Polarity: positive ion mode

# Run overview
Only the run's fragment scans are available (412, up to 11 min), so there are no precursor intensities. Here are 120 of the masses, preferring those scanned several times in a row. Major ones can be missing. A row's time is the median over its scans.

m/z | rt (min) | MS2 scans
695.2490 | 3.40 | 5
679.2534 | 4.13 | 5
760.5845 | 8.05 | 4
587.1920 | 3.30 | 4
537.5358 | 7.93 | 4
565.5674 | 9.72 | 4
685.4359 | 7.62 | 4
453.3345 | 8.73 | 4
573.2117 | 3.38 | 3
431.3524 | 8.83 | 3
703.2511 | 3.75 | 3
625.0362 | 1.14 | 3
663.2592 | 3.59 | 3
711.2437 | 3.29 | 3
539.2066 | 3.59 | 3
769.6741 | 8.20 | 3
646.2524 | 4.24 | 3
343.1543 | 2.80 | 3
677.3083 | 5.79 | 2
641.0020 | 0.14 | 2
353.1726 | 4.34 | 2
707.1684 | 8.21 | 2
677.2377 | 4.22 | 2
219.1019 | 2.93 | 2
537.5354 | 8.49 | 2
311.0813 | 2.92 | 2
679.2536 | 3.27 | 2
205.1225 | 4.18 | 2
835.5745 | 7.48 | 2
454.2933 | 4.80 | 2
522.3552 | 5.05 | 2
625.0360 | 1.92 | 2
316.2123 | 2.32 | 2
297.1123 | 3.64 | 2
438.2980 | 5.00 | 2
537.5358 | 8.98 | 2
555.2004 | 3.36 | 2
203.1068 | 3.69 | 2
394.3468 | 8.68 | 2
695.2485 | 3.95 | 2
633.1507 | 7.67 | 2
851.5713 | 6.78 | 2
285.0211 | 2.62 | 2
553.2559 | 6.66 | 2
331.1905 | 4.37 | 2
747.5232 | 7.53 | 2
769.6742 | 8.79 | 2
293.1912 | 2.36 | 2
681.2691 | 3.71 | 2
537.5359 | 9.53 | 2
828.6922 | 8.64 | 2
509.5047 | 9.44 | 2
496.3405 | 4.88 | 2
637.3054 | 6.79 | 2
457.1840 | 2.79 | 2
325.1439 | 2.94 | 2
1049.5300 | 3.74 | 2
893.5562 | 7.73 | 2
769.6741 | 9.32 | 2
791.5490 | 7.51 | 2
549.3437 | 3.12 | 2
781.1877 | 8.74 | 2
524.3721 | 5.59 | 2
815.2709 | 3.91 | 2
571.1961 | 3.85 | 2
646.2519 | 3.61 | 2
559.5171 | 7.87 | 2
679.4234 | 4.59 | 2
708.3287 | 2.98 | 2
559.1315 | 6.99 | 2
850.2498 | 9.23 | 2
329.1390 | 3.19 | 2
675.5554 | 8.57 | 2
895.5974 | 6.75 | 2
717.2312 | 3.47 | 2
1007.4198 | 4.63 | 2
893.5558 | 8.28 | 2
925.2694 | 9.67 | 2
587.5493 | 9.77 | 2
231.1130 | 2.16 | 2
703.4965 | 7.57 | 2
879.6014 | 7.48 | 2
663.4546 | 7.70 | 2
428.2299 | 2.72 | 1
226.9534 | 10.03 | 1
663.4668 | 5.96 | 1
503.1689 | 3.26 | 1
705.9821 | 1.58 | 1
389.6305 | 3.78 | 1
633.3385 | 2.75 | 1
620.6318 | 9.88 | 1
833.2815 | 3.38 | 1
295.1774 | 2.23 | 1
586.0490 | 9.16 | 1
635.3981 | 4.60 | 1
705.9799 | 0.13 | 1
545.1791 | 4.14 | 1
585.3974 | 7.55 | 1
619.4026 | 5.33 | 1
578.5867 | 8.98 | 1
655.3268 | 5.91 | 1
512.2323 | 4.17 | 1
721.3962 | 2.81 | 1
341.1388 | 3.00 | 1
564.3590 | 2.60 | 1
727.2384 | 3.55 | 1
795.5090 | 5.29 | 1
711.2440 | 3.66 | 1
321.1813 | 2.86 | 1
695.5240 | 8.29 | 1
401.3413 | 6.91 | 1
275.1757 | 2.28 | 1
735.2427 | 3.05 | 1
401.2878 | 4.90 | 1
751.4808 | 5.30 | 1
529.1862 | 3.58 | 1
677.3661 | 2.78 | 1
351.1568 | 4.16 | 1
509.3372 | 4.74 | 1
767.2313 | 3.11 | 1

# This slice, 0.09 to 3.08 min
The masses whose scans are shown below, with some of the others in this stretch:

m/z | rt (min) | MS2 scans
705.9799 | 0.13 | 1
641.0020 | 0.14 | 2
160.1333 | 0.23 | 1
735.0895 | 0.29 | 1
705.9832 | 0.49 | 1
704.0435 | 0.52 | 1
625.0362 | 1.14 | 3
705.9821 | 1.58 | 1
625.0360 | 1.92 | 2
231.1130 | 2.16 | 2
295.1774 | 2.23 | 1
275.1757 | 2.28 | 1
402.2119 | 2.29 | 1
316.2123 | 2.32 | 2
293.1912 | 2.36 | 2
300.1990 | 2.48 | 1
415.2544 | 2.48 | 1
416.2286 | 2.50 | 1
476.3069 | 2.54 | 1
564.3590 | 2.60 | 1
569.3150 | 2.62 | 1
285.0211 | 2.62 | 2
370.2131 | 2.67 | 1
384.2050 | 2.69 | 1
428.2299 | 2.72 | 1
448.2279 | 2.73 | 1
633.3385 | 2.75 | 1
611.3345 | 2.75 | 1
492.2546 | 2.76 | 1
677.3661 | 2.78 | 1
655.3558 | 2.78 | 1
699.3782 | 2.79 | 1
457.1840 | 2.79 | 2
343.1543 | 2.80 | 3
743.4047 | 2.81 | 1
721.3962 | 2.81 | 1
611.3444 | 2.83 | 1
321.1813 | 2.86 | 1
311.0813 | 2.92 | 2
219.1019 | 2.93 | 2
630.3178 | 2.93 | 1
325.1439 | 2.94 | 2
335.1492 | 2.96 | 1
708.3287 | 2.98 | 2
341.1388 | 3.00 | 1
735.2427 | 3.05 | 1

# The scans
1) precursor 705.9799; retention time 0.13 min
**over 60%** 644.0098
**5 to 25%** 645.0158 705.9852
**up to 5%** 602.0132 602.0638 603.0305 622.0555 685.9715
Best formula C19H22FNO20S2 as [M+K]+; not identified further.
Fragment ions:
  644.0098 = C19H22FKO19S+•
  685.9715 = C19H21KNO20S2+
  705.9852 = precursor

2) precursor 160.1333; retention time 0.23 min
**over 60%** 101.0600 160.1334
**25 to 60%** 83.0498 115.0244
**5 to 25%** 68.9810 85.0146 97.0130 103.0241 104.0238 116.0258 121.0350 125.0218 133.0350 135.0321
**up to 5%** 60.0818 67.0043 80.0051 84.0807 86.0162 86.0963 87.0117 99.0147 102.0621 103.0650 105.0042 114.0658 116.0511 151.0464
Ion formula C8H18NO2+; adduct and structure open.

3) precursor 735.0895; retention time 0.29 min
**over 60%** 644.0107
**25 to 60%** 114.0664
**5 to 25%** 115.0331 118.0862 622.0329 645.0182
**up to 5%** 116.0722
Fragments with one fitting formula: 118.0862 C5H12NO2+, 114.0664 C4H8N3O+. No formula scored well. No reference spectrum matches.

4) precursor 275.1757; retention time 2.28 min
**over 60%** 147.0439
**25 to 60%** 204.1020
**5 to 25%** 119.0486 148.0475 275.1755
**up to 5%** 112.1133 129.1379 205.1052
Likely O=C(C=Cc1ccc(O)cc1)NCCCN1CCCC1 (C16H22N2O2, [M+H]+). (p = 0.74). Class: Cinnamic acids and derivatives.
Fragment ions:
  119.0486 = C8H7O+ (*C=Cc1ccc(O)cc1)
  147.0439 = C9H7O2+ coumaroyl acylium
  204.1020 = C12H14NO2+ (*CCCNC(=O)C=Cc1ccc(O)cc1)
  275.1755 = precursor
Candidates for C16H22N2O2 [M+H]+, with the chance of each:
  O=C(C=Cc1ccc(O)cc1)NCCCN1CCCC1: 74%
  none of these: 26%

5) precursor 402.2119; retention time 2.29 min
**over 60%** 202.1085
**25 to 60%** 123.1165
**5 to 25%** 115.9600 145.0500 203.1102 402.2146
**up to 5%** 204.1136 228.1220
C19H32NO8+; most likely C19H31NO8 as [M+H]+. No structure assigned. (p = 0.96). Class: Carboxylic acids and derivatives.
Fragment ions:
  123.1165 = C9H15+
  145.0500 = C6H9O4+
  202.1085 = C9H16NO4+
  402.2146 = precursor
Candidates for C19H31NO8 [M+H]+, with the chance of each:
  CC1(C)CC(OC(=O)CCC(=O)O)CC(C)(C)N1CCOC(=O)CCC(=O)O (in silico): 22%
  none of these: 78%

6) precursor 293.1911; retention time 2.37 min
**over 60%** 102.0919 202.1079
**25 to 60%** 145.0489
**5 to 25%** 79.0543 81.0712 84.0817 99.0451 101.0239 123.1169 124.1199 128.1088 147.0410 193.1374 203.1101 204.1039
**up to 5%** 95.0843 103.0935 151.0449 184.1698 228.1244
Fragments with one fitting formula: 123.1169 C9H15+, 102.0919 C5H12NO+, 79.0543 C6H7+. No formula scored well. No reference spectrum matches.

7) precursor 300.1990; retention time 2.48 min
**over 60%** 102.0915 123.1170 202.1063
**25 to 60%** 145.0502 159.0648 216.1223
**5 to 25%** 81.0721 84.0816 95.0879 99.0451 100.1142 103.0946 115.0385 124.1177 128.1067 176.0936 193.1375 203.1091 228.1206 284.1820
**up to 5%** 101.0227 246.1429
Likely magnesium adduct ion: MgC12H31NO4Na+. (p = 0.56)

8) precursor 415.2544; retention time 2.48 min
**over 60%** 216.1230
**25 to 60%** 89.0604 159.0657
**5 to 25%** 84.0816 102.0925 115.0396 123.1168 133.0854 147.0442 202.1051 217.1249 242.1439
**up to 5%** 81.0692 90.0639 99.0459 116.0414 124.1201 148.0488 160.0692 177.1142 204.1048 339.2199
Ion formula C18H39O10+; adduct and structure open. (p = 1.00). Class: Organooxygen compounds.
Fragment ions:
  89.0604 = C4H9O2+
  115.0396 = C5H7O3+
  123.1168 = C9H15+
  133.0854 = C6H13O3+
  147.0442 = C9H7O2+
  159.0657 = C7H11O4+

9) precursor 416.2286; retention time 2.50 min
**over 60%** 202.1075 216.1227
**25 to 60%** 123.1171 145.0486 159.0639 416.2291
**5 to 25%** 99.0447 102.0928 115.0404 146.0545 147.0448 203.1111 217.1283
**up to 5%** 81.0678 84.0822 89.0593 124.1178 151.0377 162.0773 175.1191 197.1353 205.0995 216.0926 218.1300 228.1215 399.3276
C20H34NO8+; most likely C20H33NO8 as [M+H]+. No structure assigned. A better scan would help confirm this. (p = 0.92).
Fragment ions:
  99.0447 = C5H7O2+
  123.1171 = C9H15+
  147.0448 = C9H7O2+
  202.1075 = C9H16NO4+
  216.1227 = C10H18NO4+
  416.2291 = precursor
Candidates for C20H33NO8 [M+H]+, with the chance of each:
  COC(=O)CCC(=O)OCCN1C(C)(C)CC(OC(=O)CCC(=O)O)CC1(C)C (in silico): 16%
  none of these: 84%

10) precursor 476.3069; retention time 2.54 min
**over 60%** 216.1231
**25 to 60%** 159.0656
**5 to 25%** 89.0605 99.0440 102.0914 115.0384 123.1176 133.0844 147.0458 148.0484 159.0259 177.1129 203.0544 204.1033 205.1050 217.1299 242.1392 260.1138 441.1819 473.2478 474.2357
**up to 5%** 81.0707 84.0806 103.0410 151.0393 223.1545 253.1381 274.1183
Tentative composition C20H46NO11+. This ion alone may not settle the call. (p = 0.88).
Fragment ions:
  81.0707 = C6H9+
  89.0605 = C4H9O2+
  99.0440 = C5H7O2+
  115.0384 = C5H7O3+
  123.1176 = C9H15+
  151.0393 = C8H7O3+
  159.0656 = C7H11O4+
  177.1129 = C8H17O4+
  203.0544 = C8H11O6+
  216.1231 = C10H18NO4+
  223.1545 = C10H23O5+
  242.1392 = C12H20NO4+
  260.1138 = C11H18NO6+

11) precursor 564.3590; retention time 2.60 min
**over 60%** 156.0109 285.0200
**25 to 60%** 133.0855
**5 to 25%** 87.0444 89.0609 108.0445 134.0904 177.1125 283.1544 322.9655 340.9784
Ion formula C24H54NO13+; adduct and structure open. This ion alone may not settle the call.

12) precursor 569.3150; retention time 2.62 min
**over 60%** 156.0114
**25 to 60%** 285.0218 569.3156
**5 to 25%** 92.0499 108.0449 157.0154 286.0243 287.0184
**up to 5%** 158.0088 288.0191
Tentative composition C24H50NaO13+. This ion alone may not settle the call.

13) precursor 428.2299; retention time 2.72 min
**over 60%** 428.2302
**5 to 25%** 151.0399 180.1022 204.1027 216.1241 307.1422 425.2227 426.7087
Tentative composition C22H30N5O4+. (p = 0.50).
Fragment ions:
  151.0399 = C8H7O3+
  180.1022 = C10H14NO2+
  204.1027 = C12H14NO2+
  307.1422 = C17H17N5O+•
  428.2302 = precursor
Candidates for C22H29N5O4 [M+H]+, with the chance of each:
  CCN(CCCN(CC)c1nc(N)c2cc(OC)c(OC)cc2n1)C(=O)c1ccco1: 16%
  none of these: 84%

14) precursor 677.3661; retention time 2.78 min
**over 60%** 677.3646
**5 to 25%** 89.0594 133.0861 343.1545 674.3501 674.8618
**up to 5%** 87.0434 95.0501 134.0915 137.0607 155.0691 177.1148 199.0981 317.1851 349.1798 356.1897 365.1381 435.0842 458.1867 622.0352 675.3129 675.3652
Fragments with one fitting formula: 133.0861 C6H13O3+, 89.0594 C4H9O2+. No formula scored well. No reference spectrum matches.

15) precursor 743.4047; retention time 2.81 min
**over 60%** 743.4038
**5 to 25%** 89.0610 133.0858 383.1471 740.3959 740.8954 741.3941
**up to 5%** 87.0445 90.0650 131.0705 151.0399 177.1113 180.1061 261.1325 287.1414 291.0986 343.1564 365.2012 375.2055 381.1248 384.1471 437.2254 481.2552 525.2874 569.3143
Fragments with one fitting formula: 133.0858 C6H13O3+, 131.0705 C6H11O3+, 87.0445 C4H7O2+. No formula scored well. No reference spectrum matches.

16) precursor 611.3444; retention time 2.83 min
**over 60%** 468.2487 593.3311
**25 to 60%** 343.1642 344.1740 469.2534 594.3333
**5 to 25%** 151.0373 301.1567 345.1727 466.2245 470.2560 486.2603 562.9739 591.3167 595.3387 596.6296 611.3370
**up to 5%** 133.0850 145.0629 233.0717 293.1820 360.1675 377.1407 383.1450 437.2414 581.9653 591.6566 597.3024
C33H47N4O7+; most likely C33H46N4O7 as [M+H]+. No structure assigned.

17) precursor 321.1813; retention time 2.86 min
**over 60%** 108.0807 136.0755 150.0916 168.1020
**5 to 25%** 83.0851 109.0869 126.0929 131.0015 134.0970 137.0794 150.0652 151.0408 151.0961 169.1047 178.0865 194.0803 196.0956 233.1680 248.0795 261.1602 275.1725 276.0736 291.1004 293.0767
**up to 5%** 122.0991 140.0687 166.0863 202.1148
C17H25N2O4+; most likely C17H24N2O4 as [M+H]+. No structure assigned. (p = 0.89).
Fragment ions:
  83.0851 = C6H11+
  108.0807 = C7H10N+
  134.0970 = C9H12N+
  136.0755 = C8H10NO+
  150.0916 = C9H12NO+
  166.0863 = C9H12NO2+
  168.1020 = C9H14NO2+
  178.0865 = C10H12NO2+
  194.0803 = C10H12NO3+
  261.1602 = C15H21N2O2+

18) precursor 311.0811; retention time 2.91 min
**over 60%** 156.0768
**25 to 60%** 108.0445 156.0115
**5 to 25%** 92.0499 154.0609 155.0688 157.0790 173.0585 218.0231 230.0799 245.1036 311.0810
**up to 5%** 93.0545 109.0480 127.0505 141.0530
Likely Sulfadimethoxine, COc1cc(NS(=O)(=O)c2ccc(N)cc2)nc(OC)n1 (C12H14N4O4S, [M+H]+). (p = 0.79). Class: Benzene and substituted derivatives.
Fragment ions:
  92.0499 = C6H6N+ (*c1ccc(N)cc1)
  108.0445 = C6H6NO+
  127.0505 = C5H7N2O2+
  154.0609 = C6H8N3O2+ (*Nc1cc(OC)nc(OC)n1)
  156.0115 = C6H6NO2S+ (*S(=O)(=O)c1ccc(N)cc1)
  156.0768 = C6H10N3O2+ (*Nc1cc(OC)nc(OC)n1)
  218.0231 = C6H8N3O4S+ (*S(=O)(=O)Nc1cc(OC)nc(OC)n1)
  245.1036 = C12H13N4O2+
  311.0810 = precursor
Candidates for C12H14N4O4S [M+H]+, with the chance of each:
  Sulfadimethoxine, COc1cc(NS(=O)(=O)c2ccc(N)cc2)nc(OC)n1: 79%
  sulphamoprine, COc1cc(OC)nc(NS(=O)(=O)c2ccc(N)cc2)n1: 9%
  Sulfadoxine, COc1ncnc(NS(=O)(=O)c2ccc(N)cc2)c1OC: 5%
  none of these: 7%

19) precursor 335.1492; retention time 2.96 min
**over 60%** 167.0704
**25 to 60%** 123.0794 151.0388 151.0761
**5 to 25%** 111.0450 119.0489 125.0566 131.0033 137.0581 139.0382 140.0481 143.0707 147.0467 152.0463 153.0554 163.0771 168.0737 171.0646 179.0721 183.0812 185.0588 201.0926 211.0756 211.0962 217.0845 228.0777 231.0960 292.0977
Ion formula C18H23O6+; adduct and structure open. A better scan would help confirm this. (p = 0.96).
Fragment ions:
  111.0450 = C6H7O2+
  119.0489 = C8H7O+
  139.0382 = C7H7O3+
  143.0707 = C7H11O3+
  151.0388 = C8H7O3+
  151.0761 = C9H11O2+
  152.0463 = C8H8O3+•
  153.0554 = C8H9O3+
  167.0704 = C9H11O3+
  171.0646 = C8H11O4+
  183.0812 = C13H11O+
  211.0962 = C11H15O4+
Candidates for C18H22O6 [M+H]+, with the chance of each:
  COC1(C)C(O)C(=O)C(C)=C2OCc3c(C)cc(O)c(C)c3OC21: 20%
  none of these: 80%

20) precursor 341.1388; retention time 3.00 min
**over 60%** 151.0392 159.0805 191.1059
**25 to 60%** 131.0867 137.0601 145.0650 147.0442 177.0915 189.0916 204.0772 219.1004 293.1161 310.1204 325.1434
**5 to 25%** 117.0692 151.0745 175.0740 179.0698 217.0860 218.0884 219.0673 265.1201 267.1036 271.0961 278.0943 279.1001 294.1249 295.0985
Ion formula C20H21O5+; adduct and structure open. (p = 1.00).
Fragment ions:
  117.0692 = C9H9+
  137.0601 = C8H9O2+
  145.0650 = C10H9O+
  147.0442 = C9H7O2+
  151.0392 = C8H7O3+
  151.0745 = C9H11O2+
  159.0805 = C11H11O+
  177.0915 = C11H13O2+
  179.0698 = C10H11O3+
  189.0916 = C12H13O2+
  191.1059 = C12H15O2+
  204.0772 = C12H12O3+•
  217.0860 = C13H13O3+
  271.0961 = C16H15O4+
  278.0943 = C18H14O3+•
  294.1249 = C19H18O3+•
  310.1204 = C19H18O4+•

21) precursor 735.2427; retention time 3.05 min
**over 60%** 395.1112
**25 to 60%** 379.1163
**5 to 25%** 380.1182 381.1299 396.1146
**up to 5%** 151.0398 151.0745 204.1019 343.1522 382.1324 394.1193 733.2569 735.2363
Tentative composition C40H40NaO12+. A better scan would help confirm this. (p = 0.74).
Fragment ions:
  151.0745 = C9H11O2+
  379.1163 = C20H20NaO6+
  381.1299 = C20H22NaO6+
  395.1112 = C20H20NaO7+
  735.2363 = precursor
Candidates for C20H20O6 [2M+Na]+, with the chance of each:
  Conidendrin, COc1cc(C2c3cc(O)c(OC)cc3CC3C(=O)OCC32)ccc1O: 16%
  none of these: 84%

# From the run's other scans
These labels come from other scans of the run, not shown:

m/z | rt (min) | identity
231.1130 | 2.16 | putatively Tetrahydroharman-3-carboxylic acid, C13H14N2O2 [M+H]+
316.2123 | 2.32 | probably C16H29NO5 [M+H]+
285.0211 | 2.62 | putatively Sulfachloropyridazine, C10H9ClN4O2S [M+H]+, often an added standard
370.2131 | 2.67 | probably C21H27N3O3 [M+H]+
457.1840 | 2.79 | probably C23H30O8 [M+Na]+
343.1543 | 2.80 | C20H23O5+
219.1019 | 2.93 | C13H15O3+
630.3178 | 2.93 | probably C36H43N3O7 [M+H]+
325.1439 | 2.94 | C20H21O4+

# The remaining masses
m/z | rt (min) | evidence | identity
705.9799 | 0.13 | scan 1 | probably C19H22FNO20S2 [M+K]+
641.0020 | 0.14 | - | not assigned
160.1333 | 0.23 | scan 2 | probably C8H18NO2+
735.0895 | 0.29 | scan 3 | not assigned
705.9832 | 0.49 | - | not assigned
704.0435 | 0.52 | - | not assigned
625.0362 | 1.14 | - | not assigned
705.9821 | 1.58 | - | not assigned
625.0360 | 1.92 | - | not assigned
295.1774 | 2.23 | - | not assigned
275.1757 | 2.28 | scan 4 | likely O=C(C=Cc1ccc(O)cc1)NCCCN1CCCC1, C16H22N2O2 [M+H]+
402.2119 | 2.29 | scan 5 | probably C19H31NO8 [M+H]+
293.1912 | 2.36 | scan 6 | not assigned
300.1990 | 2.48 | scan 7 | probably a magnesium adduct ion
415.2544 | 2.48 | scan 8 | C18H39O10+
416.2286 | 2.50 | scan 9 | probably C20H33NO8 [M+H]+
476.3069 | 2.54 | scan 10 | tentatively C20H46NO11+
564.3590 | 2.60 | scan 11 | probably C24H54NO13+
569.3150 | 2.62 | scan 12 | tentatively C24H50NaO13+
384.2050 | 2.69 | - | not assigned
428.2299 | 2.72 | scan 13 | tentatively C22H30N5O4+
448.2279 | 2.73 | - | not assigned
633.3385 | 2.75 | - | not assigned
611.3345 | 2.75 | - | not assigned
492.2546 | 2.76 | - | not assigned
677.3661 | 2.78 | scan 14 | not assigned
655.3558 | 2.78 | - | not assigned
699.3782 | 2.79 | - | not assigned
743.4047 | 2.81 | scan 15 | not assigned
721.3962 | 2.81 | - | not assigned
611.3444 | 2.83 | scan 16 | probably C33H46N4O7 [M+H]+
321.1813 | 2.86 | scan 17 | probably C17H24N2O4 [M+H]+
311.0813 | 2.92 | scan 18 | likely Sulfadimethoxine, C12H14N4O4S [M+H]+, often an added standard
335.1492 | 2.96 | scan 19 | probably C18H23O6+
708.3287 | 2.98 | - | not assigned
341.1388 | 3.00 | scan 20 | C20H21O5+
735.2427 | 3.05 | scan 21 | tentatively C40H40NaO12+